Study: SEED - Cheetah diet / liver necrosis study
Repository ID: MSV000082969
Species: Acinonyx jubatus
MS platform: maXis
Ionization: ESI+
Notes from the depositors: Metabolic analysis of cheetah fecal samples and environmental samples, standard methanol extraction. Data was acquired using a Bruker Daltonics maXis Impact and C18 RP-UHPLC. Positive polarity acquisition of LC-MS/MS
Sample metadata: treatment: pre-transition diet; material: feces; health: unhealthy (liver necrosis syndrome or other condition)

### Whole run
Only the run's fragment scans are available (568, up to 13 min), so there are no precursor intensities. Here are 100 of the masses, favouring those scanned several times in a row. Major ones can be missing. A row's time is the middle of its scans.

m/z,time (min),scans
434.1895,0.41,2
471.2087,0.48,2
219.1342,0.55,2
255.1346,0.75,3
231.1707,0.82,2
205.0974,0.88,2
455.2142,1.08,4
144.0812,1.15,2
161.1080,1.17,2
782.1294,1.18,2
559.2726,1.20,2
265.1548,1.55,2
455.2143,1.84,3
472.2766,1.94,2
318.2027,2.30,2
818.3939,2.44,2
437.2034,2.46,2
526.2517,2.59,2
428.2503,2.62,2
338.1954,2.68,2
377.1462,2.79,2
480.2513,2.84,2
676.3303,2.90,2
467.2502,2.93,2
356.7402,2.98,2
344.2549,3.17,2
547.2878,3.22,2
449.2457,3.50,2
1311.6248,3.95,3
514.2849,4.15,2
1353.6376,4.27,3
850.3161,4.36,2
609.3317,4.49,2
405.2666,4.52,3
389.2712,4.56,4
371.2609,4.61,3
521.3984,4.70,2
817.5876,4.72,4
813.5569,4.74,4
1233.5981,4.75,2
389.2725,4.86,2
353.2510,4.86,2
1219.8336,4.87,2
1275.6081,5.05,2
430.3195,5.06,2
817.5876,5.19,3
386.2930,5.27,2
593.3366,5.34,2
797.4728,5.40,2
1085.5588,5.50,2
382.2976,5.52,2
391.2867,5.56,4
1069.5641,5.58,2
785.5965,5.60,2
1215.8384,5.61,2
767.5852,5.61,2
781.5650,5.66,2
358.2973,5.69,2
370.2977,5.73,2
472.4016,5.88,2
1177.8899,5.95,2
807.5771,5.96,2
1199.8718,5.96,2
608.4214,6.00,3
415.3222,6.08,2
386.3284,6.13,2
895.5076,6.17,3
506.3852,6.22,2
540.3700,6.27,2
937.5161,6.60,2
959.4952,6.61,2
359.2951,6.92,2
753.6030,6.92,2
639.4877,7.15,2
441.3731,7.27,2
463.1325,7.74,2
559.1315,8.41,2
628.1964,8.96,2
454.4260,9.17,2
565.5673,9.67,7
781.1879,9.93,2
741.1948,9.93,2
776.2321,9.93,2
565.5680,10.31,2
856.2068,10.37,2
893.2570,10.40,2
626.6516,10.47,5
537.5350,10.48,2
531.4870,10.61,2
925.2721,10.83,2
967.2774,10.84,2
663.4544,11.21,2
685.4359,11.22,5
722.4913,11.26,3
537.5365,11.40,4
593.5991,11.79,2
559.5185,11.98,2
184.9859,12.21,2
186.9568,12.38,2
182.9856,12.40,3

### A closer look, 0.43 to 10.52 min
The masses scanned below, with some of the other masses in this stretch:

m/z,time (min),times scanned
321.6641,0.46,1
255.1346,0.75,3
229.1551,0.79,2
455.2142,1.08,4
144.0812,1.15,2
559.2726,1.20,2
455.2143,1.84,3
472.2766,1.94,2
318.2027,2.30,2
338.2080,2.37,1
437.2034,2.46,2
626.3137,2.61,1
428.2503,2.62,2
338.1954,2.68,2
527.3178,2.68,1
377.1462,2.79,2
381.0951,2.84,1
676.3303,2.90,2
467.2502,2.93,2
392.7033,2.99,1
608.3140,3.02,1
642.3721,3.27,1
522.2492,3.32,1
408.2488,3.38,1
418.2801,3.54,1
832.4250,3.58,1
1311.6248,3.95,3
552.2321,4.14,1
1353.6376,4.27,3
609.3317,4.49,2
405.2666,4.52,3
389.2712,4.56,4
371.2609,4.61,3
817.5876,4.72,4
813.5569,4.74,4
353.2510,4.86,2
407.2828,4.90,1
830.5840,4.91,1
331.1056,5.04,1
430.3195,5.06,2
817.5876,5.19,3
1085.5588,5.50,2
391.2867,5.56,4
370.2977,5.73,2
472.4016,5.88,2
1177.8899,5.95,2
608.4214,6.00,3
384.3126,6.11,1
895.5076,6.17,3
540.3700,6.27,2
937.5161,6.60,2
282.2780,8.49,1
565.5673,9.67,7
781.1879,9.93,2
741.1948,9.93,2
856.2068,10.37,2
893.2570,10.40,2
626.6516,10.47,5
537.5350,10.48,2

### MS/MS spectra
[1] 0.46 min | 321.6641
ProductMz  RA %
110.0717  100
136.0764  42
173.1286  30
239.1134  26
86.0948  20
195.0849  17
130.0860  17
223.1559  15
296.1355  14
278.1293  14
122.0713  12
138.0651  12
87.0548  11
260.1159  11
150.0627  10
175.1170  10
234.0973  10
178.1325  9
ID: Small ions: 87.0548 C3H7N2O+. Formula: undetermined. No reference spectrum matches.

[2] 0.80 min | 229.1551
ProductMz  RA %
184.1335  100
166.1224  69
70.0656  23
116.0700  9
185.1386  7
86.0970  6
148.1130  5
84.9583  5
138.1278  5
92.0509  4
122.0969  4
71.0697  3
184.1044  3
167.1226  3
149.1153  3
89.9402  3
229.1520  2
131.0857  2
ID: C11H21N2O3+; most likely C11H20N2O3 as [M+H]+. No structure assigned. Confidence 0.86. Class: Carboxylic acids and derivatives.
Peak formulas, by exact mass: m/z 70.0656 C4H8N+ (C7H13NO3 lost); m/z 86.0970 C5H12N+ (C6H9NO3 lost); m/z 116.0700 C5H10NO2+ (C6H11NO lost); m/z 138.1278 C9H16N+ (C2H5NO3 lost); m/z 148.1130 C10H14N+; m/z 166.1224 C10H16NO+ (CH5NO2 lost); m/z 184.1335 C10H18NO2+ (CH3NO lost)

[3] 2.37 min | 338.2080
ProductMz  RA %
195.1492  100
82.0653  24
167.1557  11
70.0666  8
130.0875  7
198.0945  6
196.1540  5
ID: Candidate ion formulas, none certain: C17H28N3O4+, score 0.61. If right, neutral C17H27N3O4, [M+H]+. If C17H28N3O4+: assigned product ions: 195.1492 C11H19N2O+, 167.1557 C10H19N2+, 130.0875 C6H12NO2+, 82.0653 C5H8N+, 70.0666 C4H8N+. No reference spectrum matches.

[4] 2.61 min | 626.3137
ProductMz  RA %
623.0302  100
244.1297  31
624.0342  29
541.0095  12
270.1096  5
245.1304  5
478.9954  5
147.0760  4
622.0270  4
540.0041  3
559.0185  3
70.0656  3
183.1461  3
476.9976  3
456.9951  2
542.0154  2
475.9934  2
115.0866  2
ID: Tentative composition C27H44N7O10+. Some main peaks are unassigned, so the spectrum may be mixed.

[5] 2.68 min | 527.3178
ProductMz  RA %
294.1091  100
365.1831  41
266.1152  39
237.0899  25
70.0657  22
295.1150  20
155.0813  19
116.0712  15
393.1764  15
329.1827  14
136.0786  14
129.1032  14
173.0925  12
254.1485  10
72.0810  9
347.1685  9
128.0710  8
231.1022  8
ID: Small ions: 116.0712 C5H10NO2+, 72.0810 C4H10N+, 70.0657 C4H8N+. Often a marker: 70.0657 (proline immonium); isomers are possible. Formula: undetermined. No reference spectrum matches.

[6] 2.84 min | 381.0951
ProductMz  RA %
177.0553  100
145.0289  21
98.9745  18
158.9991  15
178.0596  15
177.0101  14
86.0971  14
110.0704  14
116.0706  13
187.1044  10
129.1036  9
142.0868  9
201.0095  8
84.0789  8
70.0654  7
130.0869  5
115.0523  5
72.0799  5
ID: Small ions: 129.1036 C6H13N2O+, 116.0706 C5H10NO2+, 86.0971 C5H12N+, 70.0654 C4H8N+. Formula: undetermined. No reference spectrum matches.

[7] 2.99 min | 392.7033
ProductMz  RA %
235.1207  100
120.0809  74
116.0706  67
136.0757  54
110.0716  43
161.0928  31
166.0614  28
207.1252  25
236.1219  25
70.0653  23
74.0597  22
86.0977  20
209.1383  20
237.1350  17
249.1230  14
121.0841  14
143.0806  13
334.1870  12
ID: Small ions: 116.0706 C5H10NO2+, 86.0977 C5H12N+, 74.0597 C3H8NO+, 70.0653 C4H8N+. Often a marker: 86.0977 (leucine or isoleucine immonium), 70.0653 (proline immonium); isomers are possible. Formula: undetermined. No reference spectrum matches.

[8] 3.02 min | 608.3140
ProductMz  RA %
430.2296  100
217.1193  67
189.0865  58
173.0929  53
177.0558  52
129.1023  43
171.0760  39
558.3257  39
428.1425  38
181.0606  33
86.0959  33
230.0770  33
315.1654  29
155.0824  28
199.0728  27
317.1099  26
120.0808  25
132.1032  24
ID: Small ions: 86.0959 C5H12N+. Often a marker: 86.0959 (leucine or isoleucine immonium); isomers are possible. Formula: undetermined. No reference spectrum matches.

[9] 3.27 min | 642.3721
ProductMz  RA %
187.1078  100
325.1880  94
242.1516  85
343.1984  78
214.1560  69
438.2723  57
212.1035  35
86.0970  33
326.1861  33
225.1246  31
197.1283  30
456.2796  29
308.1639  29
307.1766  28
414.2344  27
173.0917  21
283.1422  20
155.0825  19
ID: Small ions: 86.0970 C5H12N+. Often a marker: 86.0970 (leucine or isoleucine immonium); isomers are possible. Formula: undetermined. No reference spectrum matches.

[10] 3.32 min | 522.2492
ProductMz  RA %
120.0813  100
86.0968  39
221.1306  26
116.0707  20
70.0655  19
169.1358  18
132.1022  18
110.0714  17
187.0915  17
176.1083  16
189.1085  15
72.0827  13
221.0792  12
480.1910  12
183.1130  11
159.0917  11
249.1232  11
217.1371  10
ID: Small ions: 120.0813 C8H10N+, 116.0707 C5H10NO2+, 86.0968 C5H12N+, 70.0655 C4H8N+. Often a marker: 120.0813 (phenylalanine immonium), 86.0968 (leucine or isoleucine immonium), 70.0655 (proline immonium); isomers are possible. Formula: undetermined. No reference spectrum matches.

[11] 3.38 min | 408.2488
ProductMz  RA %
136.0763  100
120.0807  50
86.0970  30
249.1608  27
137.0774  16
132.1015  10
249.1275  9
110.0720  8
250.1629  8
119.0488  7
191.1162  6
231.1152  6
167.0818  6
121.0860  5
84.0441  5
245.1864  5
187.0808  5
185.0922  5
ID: C21H34N3O5+; most likely C21H33N3O5 as [M+H]+. No structure assigned. Confidence 0.91.
Possible structures for C21H33N3O5 [M+H]+ (probability): Tyr-Leu-Leu, CC(C)CC(NC(=O)C(CC(C)C)NC(=O)C(N)Cc1ccc(O)cc1)C(=O)O 0.17; Neurotensin 11-13, CCC(C)C(NC(=O)C(N)Cc1ccc(O)cc1)C(=O)NC(CC(C)C)C(=O)O 0.05; Tyr-Leu-Ile, CCC(C)C(NC(=O)C(CC(C)C)NC(=O)C(N)Cc1ccc(O)cc1)C(=O)O 0.04; not listed 0.74
Peak formulas, by exact mass: m/z 84.0441 C4H6NO+; m/z 86.0970 C5H12N+; m/z 110.0720 C5H8N3+; m/z 119.0488 C8H7O+; m/z 120.0807 C8H10N+; m/z 132.1015 C6H14NO2+; m/z 136.0763 C8H10NO+; m/z 167.0818 C8H11N2O2+; m/z 185.0922 C8H13N2O3+; m/z 231.1152 C13H15N2O2+ (C8H19NO3 lost); m/z 245.1864 C12H25N2O3+ (C9H9NO2 lost); m/z 249.1275 C18H17O+; m/z 249.1608 C14H21N2O2+ (C7H13NO3 lost)

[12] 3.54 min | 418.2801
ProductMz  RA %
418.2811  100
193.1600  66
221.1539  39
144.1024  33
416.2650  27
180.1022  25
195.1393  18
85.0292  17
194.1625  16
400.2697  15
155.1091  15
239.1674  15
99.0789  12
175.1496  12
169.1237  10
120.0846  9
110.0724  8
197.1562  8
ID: C21H40NO7+; most likely C21H39NO7 as [M+H]+. No structure assigned. Confidence 0.77.
Peak formulas, by exact mass: m/z 85.0292 C4H5O2+; m/z 144.1024 C7H14NO2+; m/z 169.1237 C10H17O2+; m/z 175.1496 C13H19+; m/z 180.1022 C10H14NO2+; m/z 193.1600 C13H21O+; m/z 195.1393 C12H19O2+; m/z 221.1539 C14H21O2+; m/z 400.2697 C21H38NO6+ (H2O lost); m/z 418.2811 C21H40NO7+ (precursor)

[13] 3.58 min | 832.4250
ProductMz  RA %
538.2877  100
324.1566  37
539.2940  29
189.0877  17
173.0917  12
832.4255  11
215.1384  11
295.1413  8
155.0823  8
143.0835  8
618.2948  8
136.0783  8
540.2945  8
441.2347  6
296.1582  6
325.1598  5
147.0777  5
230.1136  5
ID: C43H58N7O10+; most likely C43H57N7O10 as [M+H]+. No structure assigned. Confidence 0.90.
Possible structures for C43H57N7O10 [M+H]+ (probability): CC(C)C(NC(=O)C1CCCN1C(=O)C(CCC(=O)O)NC(=O)C1CCCN1C(=O)C1CCCN1C(=O)C(Cc1ccccc1)NC(=O)C(N)Cc1ccccc1)C(=O)O (in silico) 0.18; not listed 0.82
Peak formulas, by exact mass: m/z 147.0777 C5H11N2O3+; m/z 155.0823 C7H11N2O2+; m/z 230.1136 C9H16N3O4+; m/z 296.1582 C9H22N5O6+; m/z 832.4255 C43H58N7O10+ (precursor)

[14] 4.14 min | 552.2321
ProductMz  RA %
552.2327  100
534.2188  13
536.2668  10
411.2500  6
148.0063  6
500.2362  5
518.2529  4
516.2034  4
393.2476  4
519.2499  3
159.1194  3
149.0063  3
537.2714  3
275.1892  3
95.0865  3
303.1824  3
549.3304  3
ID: Losses from the precursor: H2O to 534.2188. Small ions: 95.0865 C7H11+. Formula: undetermined. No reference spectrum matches.

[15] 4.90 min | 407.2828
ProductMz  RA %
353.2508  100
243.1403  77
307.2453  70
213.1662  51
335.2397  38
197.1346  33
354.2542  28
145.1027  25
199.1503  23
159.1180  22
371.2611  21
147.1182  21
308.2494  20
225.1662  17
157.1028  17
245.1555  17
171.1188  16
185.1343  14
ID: [M+H]+, C24H38O5, CC(CCC(=O)O)C1CCC2C3C(O)CC4CC(O)CCC4(C)C3CC(=O)C12C, 3-alpha-7-beta-12-keto [level 2] Regioisomers cannot be ruled out by MS2.
Peak formulas, by exact mass: m/z 145.1027 C11H13+; m/z 147.1182 C11H15+; m/z 157.1028 C12H13+; m/z 159.1180 C12H15+; m/z 171.1188 C13H15+; m/z 185.1343 C14H17+; m/z 197.1346 C15H17+; m/z 199.1503 C15H19+; m/z 213.1662 C16H21+ (C8H18O5 lost); m/z 245.1555 C16H21O2+ (C8H18O3 lost); m/z 307.2453 C23H31+; m/z 335.2397 C24H31O+; m/z 353.2508 C24H33O2+ (3 H2O lost); m/z 371.2611 C24H35O3+ (2 H2O lost)

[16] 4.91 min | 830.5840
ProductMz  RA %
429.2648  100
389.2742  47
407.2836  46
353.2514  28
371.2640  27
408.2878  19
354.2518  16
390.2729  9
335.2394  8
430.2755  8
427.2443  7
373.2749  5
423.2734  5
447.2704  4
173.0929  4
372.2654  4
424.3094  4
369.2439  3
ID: Appears at about the same time as scan 15, and together they fit one molecule, C24H38O5, as [M+H]+ there and [2M+NH4]+ here. That would make the ion C48H80NO10+.
Peak formulas, by exact mass: m/z 335.2394 C24H31O+; m/z 353.2514 C24H33O2+; m/z 354.2518 C16H36NO7+; m/z 373.2749 C24H37O3+; m/z 427.2443 C33H31+; m/z 429.2648 C26H37O5+; m/z 430.2755 C29H36NO2+; m/z 447.2704 C33H35O+

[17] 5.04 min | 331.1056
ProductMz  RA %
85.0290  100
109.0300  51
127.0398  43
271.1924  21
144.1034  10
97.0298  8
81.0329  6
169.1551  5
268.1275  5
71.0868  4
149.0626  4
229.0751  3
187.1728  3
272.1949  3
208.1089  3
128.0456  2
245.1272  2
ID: Tentative composition C14H19O9+. Confidence 0.80.
Peak formulas, by exact mass: m/z 81.0329 C5H5O+; m/z 85.0290 C4H5O2+; m/z 97.0298 C5H5O2+; m/z 109.0300 C6H5O2+; m/z 127.0398 C6H7O3+

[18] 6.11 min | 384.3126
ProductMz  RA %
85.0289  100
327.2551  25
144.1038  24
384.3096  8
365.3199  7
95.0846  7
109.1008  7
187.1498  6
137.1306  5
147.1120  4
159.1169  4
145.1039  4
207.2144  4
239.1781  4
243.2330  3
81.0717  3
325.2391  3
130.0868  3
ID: [M+H]+ of CAR 15:1, C22H41NO4 (rule-based lipid annotation). Double-bond position and branching are not determined.
Peak formulas, by exact mass: m/z 85.0289 C4H5O2+; m/z 95.0846 C7H11+; m/z 109.1008 C8H13+; m/z 144.1038 C7H14NO2+; m/z 159.1169 C12H15+; m/z 187.1498 C14H19+; m/z 327.2551 C19H35O4+ (C3H7N lost); m/z 384.3096 C22H42NO4+ (precursor)

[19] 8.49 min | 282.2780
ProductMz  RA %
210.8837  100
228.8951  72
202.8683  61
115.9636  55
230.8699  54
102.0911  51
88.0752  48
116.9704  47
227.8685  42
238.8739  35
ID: Tentative composition C18H36NO+. This scan alone may not settle the call. Some main peaks are unassigned, so the spectrum may be mixed.

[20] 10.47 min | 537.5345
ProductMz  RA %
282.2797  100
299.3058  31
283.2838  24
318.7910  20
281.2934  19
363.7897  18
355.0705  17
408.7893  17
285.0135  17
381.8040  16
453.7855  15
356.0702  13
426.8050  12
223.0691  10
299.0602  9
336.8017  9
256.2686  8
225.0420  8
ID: Likely N-[2-(hexadecanoylamino)ethyl]hexadecanamide, CCCCCCCCCCCCCCCC(=O)NCCNC(=O)CCCCCCCCCCCCCCC or a close isomer (C34H68N2O2, [M+H]+). Some main peaks are unassigned, so the spectrum may be mixed.

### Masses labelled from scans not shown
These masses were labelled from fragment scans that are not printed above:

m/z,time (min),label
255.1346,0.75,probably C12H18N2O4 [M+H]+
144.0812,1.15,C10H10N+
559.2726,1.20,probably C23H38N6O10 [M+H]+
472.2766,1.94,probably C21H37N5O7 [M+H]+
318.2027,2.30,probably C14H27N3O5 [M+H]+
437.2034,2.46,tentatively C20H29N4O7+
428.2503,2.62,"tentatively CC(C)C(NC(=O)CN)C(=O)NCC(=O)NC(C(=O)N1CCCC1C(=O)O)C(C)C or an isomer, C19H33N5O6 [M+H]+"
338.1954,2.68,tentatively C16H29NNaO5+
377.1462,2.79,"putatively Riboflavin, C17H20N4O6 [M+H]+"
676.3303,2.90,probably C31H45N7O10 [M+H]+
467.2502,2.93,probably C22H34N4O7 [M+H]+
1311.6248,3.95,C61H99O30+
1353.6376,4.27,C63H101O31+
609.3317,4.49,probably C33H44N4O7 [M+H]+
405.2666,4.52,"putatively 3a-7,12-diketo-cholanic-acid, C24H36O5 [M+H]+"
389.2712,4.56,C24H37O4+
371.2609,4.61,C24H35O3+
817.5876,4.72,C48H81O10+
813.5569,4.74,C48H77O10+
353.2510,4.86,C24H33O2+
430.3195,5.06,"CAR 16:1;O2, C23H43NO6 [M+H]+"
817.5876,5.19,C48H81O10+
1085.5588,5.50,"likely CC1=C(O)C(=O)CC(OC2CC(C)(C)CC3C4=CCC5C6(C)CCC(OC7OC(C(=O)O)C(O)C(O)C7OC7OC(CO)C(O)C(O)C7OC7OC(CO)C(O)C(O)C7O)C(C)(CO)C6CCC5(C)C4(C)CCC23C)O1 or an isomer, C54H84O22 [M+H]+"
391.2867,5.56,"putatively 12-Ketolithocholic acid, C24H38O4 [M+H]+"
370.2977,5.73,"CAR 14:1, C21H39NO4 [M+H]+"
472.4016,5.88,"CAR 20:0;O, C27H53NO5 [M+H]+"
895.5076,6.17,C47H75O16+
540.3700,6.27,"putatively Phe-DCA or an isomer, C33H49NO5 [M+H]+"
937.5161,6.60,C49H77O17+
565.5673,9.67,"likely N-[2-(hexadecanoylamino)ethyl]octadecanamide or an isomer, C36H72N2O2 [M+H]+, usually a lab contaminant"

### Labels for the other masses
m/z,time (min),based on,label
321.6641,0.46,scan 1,unknown
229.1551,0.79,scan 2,probably C11H20N2O3 [M+H]+
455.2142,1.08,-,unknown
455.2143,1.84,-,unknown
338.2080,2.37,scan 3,unknown
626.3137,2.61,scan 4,tentatively C27H44N7O10+ (the spectrum may be mixed)
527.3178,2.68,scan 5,unknown
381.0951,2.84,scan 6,unknown
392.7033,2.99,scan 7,unknown
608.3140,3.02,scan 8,unknown
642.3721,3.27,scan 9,unknown
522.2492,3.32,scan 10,unknown
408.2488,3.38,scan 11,probably C21H33N3O5 [M+H]+
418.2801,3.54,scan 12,probably C21H39NO7 [M+H]+
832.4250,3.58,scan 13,probably C43H57N7O10 [M+H]+
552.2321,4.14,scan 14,unknown
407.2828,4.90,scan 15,"putatively 3-alpha-7-beta-12-keto, C24H38O5 [M+H]+"
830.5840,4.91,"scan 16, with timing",probably [2M+NH4]+ of the molecule that gives 407.2828 (putatively 3-alpha-7-beta-12-keto)
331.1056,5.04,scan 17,tentatively C14H19O9+
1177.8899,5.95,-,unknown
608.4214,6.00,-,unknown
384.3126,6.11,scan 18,"CAR 15:1, C22H41NO4 [M+H]+"
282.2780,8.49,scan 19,tentatively C18H36NO+ (the spectrum may be mixed)
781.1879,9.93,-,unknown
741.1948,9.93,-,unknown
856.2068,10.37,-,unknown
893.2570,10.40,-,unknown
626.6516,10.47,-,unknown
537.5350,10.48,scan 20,"likely N-[2-(hexadecanoylamino)ethyl]hexadecanamide or an isomer, C34H68N2O2 [M+H]+ (the spectrum may be mixed), usually a lab contaminant"

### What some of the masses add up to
- At 4.90 min, 2 masses probably come from one molecule, putatively 3-alpha-7-beta-12-keto (C24H38O5): 407.2828 [M+H]+ and 830.5840 [2M+NH4]+.